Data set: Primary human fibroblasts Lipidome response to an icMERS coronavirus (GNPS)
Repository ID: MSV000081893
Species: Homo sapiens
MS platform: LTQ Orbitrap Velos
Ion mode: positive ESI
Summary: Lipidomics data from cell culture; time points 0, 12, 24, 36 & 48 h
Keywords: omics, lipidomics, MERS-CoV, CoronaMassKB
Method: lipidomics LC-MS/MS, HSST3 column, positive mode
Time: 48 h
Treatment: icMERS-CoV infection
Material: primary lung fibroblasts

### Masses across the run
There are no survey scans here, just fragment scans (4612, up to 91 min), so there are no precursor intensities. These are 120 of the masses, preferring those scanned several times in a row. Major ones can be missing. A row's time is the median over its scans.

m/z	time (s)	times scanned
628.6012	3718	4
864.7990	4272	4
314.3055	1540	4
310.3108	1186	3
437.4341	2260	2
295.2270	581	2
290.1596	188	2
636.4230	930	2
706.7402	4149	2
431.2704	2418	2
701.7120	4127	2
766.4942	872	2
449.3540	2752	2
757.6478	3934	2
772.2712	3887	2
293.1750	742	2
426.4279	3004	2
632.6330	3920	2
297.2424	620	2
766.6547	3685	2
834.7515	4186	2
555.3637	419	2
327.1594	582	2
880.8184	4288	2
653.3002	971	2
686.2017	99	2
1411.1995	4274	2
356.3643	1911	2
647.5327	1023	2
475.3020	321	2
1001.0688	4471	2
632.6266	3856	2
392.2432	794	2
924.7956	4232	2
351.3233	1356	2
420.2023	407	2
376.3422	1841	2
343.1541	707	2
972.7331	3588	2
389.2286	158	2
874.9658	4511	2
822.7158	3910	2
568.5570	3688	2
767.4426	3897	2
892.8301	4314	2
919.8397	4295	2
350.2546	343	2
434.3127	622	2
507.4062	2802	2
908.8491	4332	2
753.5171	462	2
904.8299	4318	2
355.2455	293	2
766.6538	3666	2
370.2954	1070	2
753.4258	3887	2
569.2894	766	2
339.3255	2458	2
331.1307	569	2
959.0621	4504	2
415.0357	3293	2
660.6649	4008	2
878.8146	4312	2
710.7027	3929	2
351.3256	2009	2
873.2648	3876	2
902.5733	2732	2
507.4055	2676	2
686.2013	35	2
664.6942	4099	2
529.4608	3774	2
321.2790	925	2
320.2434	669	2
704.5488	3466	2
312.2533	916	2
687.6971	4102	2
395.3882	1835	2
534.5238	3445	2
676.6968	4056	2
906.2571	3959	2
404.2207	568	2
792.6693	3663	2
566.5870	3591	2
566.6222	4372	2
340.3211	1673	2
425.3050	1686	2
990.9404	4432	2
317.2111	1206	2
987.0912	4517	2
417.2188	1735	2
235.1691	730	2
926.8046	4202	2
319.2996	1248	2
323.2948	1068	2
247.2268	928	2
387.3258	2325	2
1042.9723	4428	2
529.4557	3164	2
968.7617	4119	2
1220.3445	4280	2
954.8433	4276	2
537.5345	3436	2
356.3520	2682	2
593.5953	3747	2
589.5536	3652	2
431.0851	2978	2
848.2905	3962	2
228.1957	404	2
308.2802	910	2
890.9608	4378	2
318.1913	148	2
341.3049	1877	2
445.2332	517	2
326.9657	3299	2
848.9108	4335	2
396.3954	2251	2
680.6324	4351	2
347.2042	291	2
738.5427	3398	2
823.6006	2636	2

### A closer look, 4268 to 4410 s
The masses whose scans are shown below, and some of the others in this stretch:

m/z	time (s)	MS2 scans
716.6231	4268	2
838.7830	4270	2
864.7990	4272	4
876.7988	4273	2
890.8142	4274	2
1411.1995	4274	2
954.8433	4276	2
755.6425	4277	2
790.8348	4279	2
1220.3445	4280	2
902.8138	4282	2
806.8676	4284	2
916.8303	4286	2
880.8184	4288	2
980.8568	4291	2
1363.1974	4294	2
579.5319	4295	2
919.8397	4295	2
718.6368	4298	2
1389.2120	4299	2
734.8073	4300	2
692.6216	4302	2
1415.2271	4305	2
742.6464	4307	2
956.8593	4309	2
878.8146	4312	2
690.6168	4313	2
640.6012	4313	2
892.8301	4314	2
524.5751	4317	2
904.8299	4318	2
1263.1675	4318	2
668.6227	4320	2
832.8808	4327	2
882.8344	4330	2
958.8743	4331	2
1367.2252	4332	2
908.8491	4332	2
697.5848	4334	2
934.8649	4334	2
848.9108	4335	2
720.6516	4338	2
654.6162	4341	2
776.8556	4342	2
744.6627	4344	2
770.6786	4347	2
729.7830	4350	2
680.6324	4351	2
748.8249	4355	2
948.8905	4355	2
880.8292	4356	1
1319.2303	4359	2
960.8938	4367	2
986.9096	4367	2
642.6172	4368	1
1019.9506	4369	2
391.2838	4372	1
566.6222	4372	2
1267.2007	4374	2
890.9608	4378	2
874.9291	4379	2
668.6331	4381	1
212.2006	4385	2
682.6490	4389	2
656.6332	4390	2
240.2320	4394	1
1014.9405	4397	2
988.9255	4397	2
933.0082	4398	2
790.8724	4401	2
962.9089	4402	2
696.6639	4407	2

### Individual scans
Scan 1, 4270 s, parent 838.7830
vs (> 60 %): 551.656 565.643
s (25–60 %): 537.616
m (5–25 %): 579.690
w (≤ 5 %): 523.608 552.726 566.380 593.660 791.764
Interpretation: Ion formula probably C52H104NO6+. A better scan would help confirm this.

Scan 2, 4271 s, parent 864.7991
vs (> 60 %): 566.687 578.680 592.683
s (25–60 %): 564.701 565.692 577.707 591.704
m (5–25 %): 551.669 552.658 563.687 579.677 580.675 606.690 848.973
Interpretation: Ion formula probably C54H106NO6+.

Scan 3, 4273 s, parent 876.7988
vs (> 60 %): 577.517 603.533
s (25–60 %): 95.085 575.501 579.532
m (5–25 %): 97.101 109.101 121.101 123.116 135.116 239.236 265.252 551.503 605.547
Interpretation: Level 3: TG 52:2 | C55H102O6 | [M+NH4]+.
Fragment ions: m/z 95.085 C7H11+; m/z 97.101 C7H13+; m/z 109.101 C8H13+; m/z 121.101 C9H13+; m/z 123.116 C9H15+; m/z 135.116 C10H15+; m/z 239.236 C16H31O+; m/z 265.252 C18H33O+; m/z 551.503 C35H67O4+; m/z 575.501 C37H67O4+; m/z 577.517 C37H69O4+; m/z 579.532 C37H71O4+; m/z 603.533 C39H71O4+; m/z 605.547 C39H73O4+

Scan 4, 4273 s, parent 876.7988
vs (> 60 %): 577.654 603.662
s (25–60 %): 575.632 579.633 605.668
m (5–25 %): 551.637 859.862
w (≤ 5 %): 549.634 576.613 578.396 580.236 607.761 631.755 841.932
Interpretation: Ion formula probably C55H106NO6+.
Fragment ions: m/z 549.634 C39H81+

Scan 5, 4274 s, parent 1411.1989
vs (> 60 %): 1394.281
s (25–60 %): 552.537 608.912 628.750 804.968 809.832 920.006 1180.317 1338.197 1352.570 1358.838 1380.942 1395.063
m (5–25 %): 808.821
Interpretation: Ion formula probably C98H156NO4+. Another ion of the same compound would help confirm this. Some main peaks are unassigned, so the spectrum may be mixed.

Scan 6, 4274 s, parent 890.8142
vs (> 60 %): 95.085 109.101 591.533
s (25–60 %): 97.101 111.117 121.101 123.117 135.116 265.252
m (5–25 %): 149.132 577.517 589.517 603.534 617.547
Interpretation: triacylglycerol; TG 53:2; C56H104O6; [M+NH4]+. Only the total of carbons and double bonds is known.
Fragment ions: m/z 95.085 C7H11+; m/z 97.101 C7H13+; m/z 109.101 C8H13+; m/z 111.117 C8H15+; m/z 121.101 C9H13+; m/z 123.117 C9H15+; m/z 135.116 C10H15+; m/z 149.132 C11H17+; m/z 265.252 C18H33O+; m/z 577.517 C37H69O4+; m/z 589.517 C38H69O4+; m/z 591.533 C38H71O4+; m/z 603.534 C39H71O4+; m/z 617.547 C40H73O4+

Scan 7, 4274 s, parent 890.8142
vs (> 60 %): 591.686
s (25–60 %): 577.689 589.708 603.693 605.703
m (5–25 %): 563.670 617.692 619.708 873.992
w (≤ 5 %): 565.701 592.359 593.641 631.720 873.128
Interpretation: Ion formula probably C56H108NO6+. A better scan would help confirm this.

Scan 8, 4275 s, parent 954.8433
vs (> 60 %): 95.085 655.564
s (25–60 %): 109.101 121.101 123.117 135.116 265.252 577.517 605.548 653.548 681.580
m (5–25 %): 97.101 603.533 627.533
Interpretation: Level 3: TG 58:5 | C61H108O6 | [M+NH4]+.
Fragment ions: m/z 95.085 C7H11+; m/z 97.101 C7H13+; m/z 109.101 C8H13+; m/z 121.101 C9H13+; m/z 123.117 C9H15+; m/z 135.116 C10H15+; m/z 265.252 C18H33O+; m/z 577.517 C37H69O4+; m/z 603.533 C39H71O4+; m/z 605.548 C39H73O4+; m/z 627.533 C41H71O4+; m/z 653.548 C43H73O4+; m/z 655.564 C43H75O4+; m/z 681.580 C45H77O4+

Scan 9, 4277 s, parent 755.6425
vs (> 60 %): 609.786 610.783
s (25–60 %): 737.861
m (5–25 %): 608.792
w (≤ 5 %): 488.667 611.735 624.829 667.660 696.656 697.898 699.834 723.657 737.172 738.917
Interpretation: Ion formula probably C51H83N2O2+. Another ion of the same compound would help confirm this. Some main peaks are unassigned, so the spectrum may be mixed.

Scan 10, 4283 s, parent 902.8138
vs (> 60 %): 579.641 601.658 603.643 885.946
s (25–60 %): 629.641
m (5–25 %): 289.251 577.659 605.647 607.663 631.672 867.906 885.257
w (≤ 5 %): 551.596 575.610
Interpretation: Composition C57H108NO6+; not identified further.
Fragment ions: m/z 289.251 C20H33O+; m/z 575.610 C40H79O+; m/z 577.659 C41H85+; m/z 579.641 C40H83O+; m/z 603.643 C42H83O+; m/z 631.672 C44H87O+

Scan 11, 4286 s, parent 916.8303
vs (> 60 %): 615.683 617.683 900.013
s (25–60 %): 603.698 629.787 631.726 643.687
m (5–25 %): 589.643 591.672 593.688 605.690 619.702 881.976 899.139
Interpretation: Ion formula probably C58H110NO6+.

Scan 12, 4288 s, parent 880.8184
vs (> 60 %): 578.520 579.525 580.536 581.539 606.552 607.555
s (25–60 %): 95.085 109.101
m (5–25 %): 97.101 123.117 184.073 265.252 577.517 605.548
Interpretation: Fragments with one fitting formula: 123.117 C9H15+, 109.101 C8H13+, 97.101 C7H13+, 95.085 C7H11+.

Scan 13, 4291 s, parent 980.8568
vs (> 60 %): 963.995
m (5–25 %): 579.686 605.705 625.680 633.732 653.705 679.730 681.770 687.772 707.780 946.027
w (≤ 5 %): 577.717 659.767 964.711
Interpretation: Ion formula probably C63H114NO6+. A better scan would help confirm this. Some main peaks are unassigned, so the spectrum may be mixed.

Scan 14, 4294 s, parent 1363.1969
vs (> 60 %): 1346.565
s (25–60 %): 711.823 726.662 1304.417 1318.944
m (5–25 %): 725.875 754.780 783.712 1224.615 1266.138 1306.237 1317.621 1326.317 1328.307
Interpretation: Composition C94H156NO4+; not identified further. Another ion of the same compound would help confirm this. Some main peaks are unassigned, so the spectrum may be mixed.

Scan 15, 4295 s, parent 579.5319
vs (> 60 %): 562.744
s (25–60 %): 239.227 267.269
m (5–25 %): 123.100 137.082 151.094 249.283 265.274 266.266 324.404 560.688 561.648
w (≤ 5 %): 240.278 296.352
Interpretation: Composition C37H71O4+; not identified further. A better scan would help confirm this.

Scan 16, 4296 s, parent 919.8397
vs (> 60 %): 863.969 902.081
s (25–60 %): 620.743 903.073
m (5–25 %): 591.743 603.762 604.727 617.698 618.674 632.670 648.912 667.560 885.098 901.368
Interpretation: Ion formula probably C57H111N2O6+. Another ion of the same compound would help confirm this.

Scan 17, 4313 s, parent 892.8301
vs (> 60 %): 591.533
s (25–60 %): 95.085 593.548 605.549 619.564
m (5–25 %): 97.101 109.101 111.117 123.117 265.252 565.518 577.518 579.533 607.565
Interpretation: [M+NH4]+ of TG 53:1, C56H106O6 (rule-based lipid annotation).
Fragment ions: m/z 95.085 C7H11+; m/z 97.101 C7H13+; m/z 109.101 C8H13+; m/z 111.117 C8H15+; m/z 123.117 C9H15+; m/z 265.252 C18H33O+; m/z 565.518 C36H69O4+; m/z 577.518 C37H69O4+; m/z 579.533 C37H71O4+; m/z 591.533 C38H71O4+; m/z 593.548 C38H73O4+; m/z 605.549 C39H73O4+; m/z 607.565 C39H75O4+; m/z 619.564 C40H75O4+

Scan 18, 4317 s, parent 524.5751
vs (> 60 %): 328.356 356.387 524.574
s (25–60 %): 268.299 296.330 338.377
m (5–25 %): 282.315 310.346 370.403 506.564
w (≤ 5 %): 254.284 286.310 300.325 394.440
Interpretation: Composition C35H74NO+; not identified further. Class: Organonitrogen compounds.
Fragment ions: m/z 268.299 C18H38N+; m/z 282.315 C19H40N+; m/z 296.330 C20H42N+; m/z 310.346 C21H44N+; m/z 328.356 C21H46NO+; m/z 338.377 C23H48N+; m/z 356.387 C23H50NO+; m/z 370.403 C24H52NO+; m/z 506.564 C35H72N+ (loss of H2O); m/z 524.574 C35H74NO+ precursor

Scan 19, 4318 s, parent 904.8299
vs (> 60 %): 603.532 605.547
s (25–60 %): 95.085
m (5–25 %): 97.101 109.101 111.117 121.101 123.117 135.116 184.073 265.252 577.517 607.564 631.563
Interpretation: [M+NH4]+ of TG 54:2, C57H106O6 (rule-based lipid annotation). Only the total of carbons and double bonds is known.
Fragment ions: m/z 95.085 C7H11+; m/z 97.101 C7H13+; m/z 109.101 C8H13+; m/z 111.117 C8H15+; m/z 121.101 C9H13+; m/z 123.117 C9H15+; m/z 135.116 C10H15+; m/z 265.252 C18H33O+; m/z 577.517 C37H69O4+; m/z 603.532 C39H71O4+; m/z 605.547 C39H73O4+; m/z 607.564 C39H75O4+; m/z 631.563 C41H75O4+

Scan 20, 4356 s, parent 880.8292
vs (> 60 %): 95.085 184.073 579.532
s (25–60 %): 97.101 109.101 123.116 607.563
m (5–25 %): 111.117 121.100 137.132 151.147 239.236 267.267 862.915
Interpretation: Lipid: TG 52:0 (C55H106O6, [M+NH4]+).
Fragment ions: m/z 95.085 C7H11+; m/z 97.101 C7H13+; m/z 109.101 C8H13+; m/z 111.117 C8H15+; m/z 121.100 C9H13+; m/z 123.116 C9H15+; m/z 137.132 C10H17+; m/z 151.147 C11H19+; m/z 239.236 C16H31O+; m/z 267.267 C18H35O+; m/z 579.532 C37H71O4+; m/z 607.563 C39H75O4+

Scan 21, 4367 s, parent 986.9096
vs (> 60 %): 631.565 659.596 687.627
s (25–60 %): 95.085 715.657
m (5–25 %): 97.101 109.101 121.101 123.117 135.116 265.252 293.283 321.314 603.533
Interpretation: triacylglycerol; TG 60:3; C63H116O6; [M+NH4]+.
Fragment ions: m/z 95.085 C7H11+; m/z 97.101 C7H13+; m/z 109.101 C8H13+; m/z 121.101 C9H13+; m/z 123.117 C9H15+; m/z 135.116 C10H15+; m/z 265.252 C18H33O+; m/z 293.283 C20H37O+; m/z 321.314 C22H41O+; m/z 603.533 C39H71O4+; m/z 631.565 C41H75O4+; m/z 659.596 C43H79O4+; m/z 687.627 C45H83O4+; m/z 715.657 C47H87O4+

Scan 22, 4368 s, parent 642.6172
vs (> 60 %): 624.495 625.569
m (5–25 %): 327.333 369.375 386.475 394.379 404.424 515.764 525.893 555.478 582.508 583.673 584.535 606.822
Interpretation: Ion formula probably C43H80NO2+. A better scan would help confirm this.

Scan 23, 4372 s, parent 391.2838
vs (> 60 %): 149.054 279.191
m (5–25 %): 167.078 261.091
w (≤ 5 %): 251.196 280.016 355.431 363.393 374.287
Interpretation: Ion formula probably C24H39O4+. Some main peaks are unassigned, so the spectrum may be mixed.

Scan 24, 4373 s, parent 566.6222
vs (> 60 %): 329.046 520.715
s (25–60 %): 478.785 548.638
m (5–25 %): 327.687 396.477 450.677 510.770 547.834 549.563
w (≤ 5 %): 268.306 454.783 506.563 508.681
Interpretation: Composition C38H80NO+; not identified further. A better scan would help confirm this.

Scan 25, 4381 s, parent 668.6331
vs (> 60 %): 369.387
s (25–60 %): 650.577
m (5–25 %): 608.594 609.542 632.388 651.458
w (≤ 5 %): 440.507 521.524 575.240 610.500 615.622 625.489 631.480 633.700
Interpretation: Ion formula probably C45H82NO2+. A better scan would help confirm this.

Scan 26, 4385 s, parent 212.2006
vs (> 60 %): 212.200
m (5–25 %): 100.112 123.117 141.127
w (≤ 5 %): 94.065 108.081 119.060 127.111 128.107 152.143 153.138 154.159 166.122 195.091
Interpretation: Ion C13H26NO+, likely [M+H]+ of C13H25NO; structure open.
Fragment ions: m/z 94.065 C6H8N+; m/z 100.112 C6H14N+; m/z 108.081 C7H10N+; m/z 123.117 C9H15+ (loss of C4H11NO); m/z 127.111 C8H15O+ (loss of C5H11N); m/z 128.107 C7H14NO+ (loss of C6H12); m/z 141.127 C9H17O+ (loss of C4H9N); m/z 152.143 C10H18N+ (loss of C3H8O); m/z 154.159 C10H20N+ (loss of C3H6O); m/z 212.200 C13H26NO+ precursor

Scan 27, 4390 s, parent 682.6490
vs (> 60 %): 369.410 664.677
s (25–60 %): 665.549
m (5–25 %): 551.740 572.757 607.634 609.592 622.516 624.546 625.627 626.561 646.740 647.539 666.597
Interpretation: Ion formula probably C46H84NO2+. A better scan would help confirm this.

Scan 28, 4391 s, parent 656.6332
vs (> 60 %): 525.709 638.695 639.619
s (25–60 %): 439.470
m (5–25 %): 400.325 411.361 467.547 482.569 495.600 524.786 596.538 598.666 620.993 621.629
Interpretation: Ion formula probably C44H82NO2+. A better scan would help confirm this.

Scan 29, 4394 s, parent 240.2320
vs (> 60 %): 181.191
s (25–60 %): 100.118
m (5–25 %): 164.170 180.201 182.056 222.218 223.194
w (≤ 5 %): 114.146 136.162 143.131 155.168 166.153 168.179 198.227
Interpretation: Ion formula probably C15H30NO+. Some main peaks are unassigned, so the spectrum may be mixed.

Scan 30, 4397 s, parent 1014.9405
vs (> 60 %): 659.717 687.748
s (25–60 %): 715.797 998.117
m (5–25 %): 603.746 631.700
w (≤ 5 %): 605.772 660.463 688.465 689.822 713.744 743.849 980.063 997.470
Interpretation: Ion formula probably C65H124NO6+.

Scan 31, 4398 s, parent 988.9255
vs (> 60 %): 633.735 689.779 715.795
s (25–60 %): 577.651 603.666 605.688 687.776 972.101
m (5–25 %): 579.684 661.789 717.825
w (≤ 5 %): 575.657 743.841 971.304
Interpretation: Ion formula probably C63H122NO6+.
Fragment ions: m/z 687.776 C49H99+; m/z 743.841 C53H107+

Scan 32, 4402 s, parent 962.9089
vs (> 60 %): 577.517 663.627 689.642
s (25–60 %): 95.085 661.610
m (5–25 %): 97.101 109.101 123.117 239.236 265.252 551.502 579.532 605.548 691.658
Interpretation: [M+NH4]+ of TG 58:1, C61H116O6 (rule-based lipid annotation).
Fragment ions: m/z 95.085 C7H11+; m/z 97.101 C7H13+; m/z 109.101 C8H13+; m/z 123.117 C9H15+; m/z 239.236 C16H31O+; m/z 265.252 C18H33O+; m/z 551.502 C35H67O4+; m/z 577.517 C37H69O4+; m/z 579.532 C37H71O4+; m/z 605.548 C39H73O4+; m/z 661.610 C43H81O4+; m/z 663.627 C43H83O4+; m/z 689.642 C45H85O4+; m/z 691.658 C45H87O4+

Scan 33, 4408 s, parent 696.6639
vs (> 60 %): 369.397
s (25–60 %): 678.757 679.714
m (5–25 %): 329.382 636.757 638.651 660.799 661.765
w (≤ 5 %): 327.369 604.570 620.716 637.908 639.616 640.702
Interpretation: Ion formula probably C47H86NO2+. A better scan would help confirm this.

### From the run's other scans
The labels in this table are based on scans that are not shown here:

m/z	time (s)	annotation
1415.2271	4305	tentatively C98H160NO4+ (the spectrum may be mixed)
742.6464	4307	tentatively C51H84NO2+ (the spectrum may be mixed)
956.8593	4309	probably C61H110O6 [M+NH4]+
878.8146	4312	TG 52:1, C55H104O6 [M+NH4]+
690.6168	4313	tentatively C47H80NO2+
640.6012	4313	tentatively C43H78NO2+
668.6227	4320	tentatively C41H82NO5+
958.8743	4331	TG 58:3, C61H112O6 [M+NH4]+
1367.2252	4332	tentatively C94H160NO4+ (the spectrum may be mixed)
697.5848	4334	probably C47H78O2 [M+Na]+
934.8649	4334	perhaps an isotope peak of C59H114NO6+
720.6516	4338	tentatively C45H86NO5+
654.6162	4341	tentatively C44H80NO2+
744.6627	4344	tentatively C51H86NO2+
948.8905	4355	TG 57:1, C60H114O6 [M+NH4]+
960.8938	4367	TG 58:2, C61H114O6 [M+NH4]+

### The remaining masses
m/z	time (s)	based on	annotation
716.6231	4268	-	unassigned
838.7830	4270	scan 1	tentatively C52H104NO6+
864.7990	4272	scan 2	tentatively C54H106NO6+
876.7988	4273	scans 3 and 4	TG 52:2, C55H102O6 [M+NH4]+
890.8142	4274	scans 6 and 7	TG 53:2, C56H104O6 [M+NH4]+
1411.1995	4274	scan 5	tentatively C98H156NO4+ (the spectrum may be mixed)
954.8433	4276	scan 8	TG 58:5, C61H108O6 [M+NH4]+
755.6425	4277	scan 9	tentatively C51H83N2O2+ (the spectrum may be mixed)
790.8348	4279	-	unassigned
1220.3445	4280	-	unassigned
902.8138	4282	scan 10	C57H108NO6+
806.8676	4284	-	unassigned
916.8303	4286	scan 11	tentatively C58H110NO6+
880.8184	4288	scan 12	unassigned
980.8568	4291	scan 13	tentatively C63H114NO6+ (the spectrum may be mixed)
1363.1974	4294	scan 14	probably C94H156NO4+ (the spectrum may be mixed)
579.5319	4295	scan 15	probably C37H71O4+
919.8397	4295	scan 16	tentatively C57H111N2O6+
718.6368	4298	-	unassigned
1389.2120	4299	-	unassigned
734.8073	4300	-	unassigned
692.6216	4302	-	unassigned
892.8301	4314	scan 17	TG 53:1, C56H106O6 [M+NH4]+
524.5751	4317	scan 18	C35H74NO+
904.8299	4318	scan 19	TG 54:2, C57H106O6 [M+NH4]+
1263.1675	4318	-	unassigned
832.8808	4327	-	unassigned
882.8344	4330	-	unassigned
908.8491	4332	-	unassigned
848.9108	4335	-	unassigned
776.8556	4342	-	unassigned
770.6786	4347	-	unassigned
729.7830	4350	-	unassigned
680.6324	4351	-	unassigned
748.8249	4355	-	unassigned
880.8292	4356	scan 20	TG 52:0, C55H106O6 [M+NH4]+
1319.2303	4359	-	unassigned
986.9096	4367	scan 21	TG 60:3, C63H116O6 [M+NH4]+
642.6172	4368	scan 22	tentatively C43H80NO2+
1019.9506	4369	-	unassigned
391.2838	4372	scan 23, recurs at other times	tentatively C24H39O4+ (the spectrum may be mixed) (perhaps background, or a peak's tail)
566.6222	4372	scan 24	probably C38H80NO+
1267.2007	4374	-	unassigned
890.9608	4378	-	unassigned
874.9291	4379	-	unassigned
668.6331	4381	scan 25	tentatively C45H82NO2+
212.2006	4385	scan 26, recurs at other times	probably C13H25NO [M+H]+ (perhaps background, or a peak's tail)
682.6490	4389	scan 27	tentatively C46H84NO2+
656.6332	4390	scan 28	tentatively C44H82NO2+
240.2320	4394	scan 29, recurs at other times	tentatively C15H30NO+ (the spectrum may be mixed) (perhaps background, or a peak's tail)
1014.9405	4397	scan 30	tentatively C65H124NO6+
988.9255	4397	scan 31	tentatively C63H122NO6+
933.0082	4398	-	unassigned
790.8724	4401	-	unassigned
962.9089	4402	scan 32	TG 58:1, C61H116O6 [M+NH4]+
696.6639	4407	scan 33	tentatively C47H86NO2+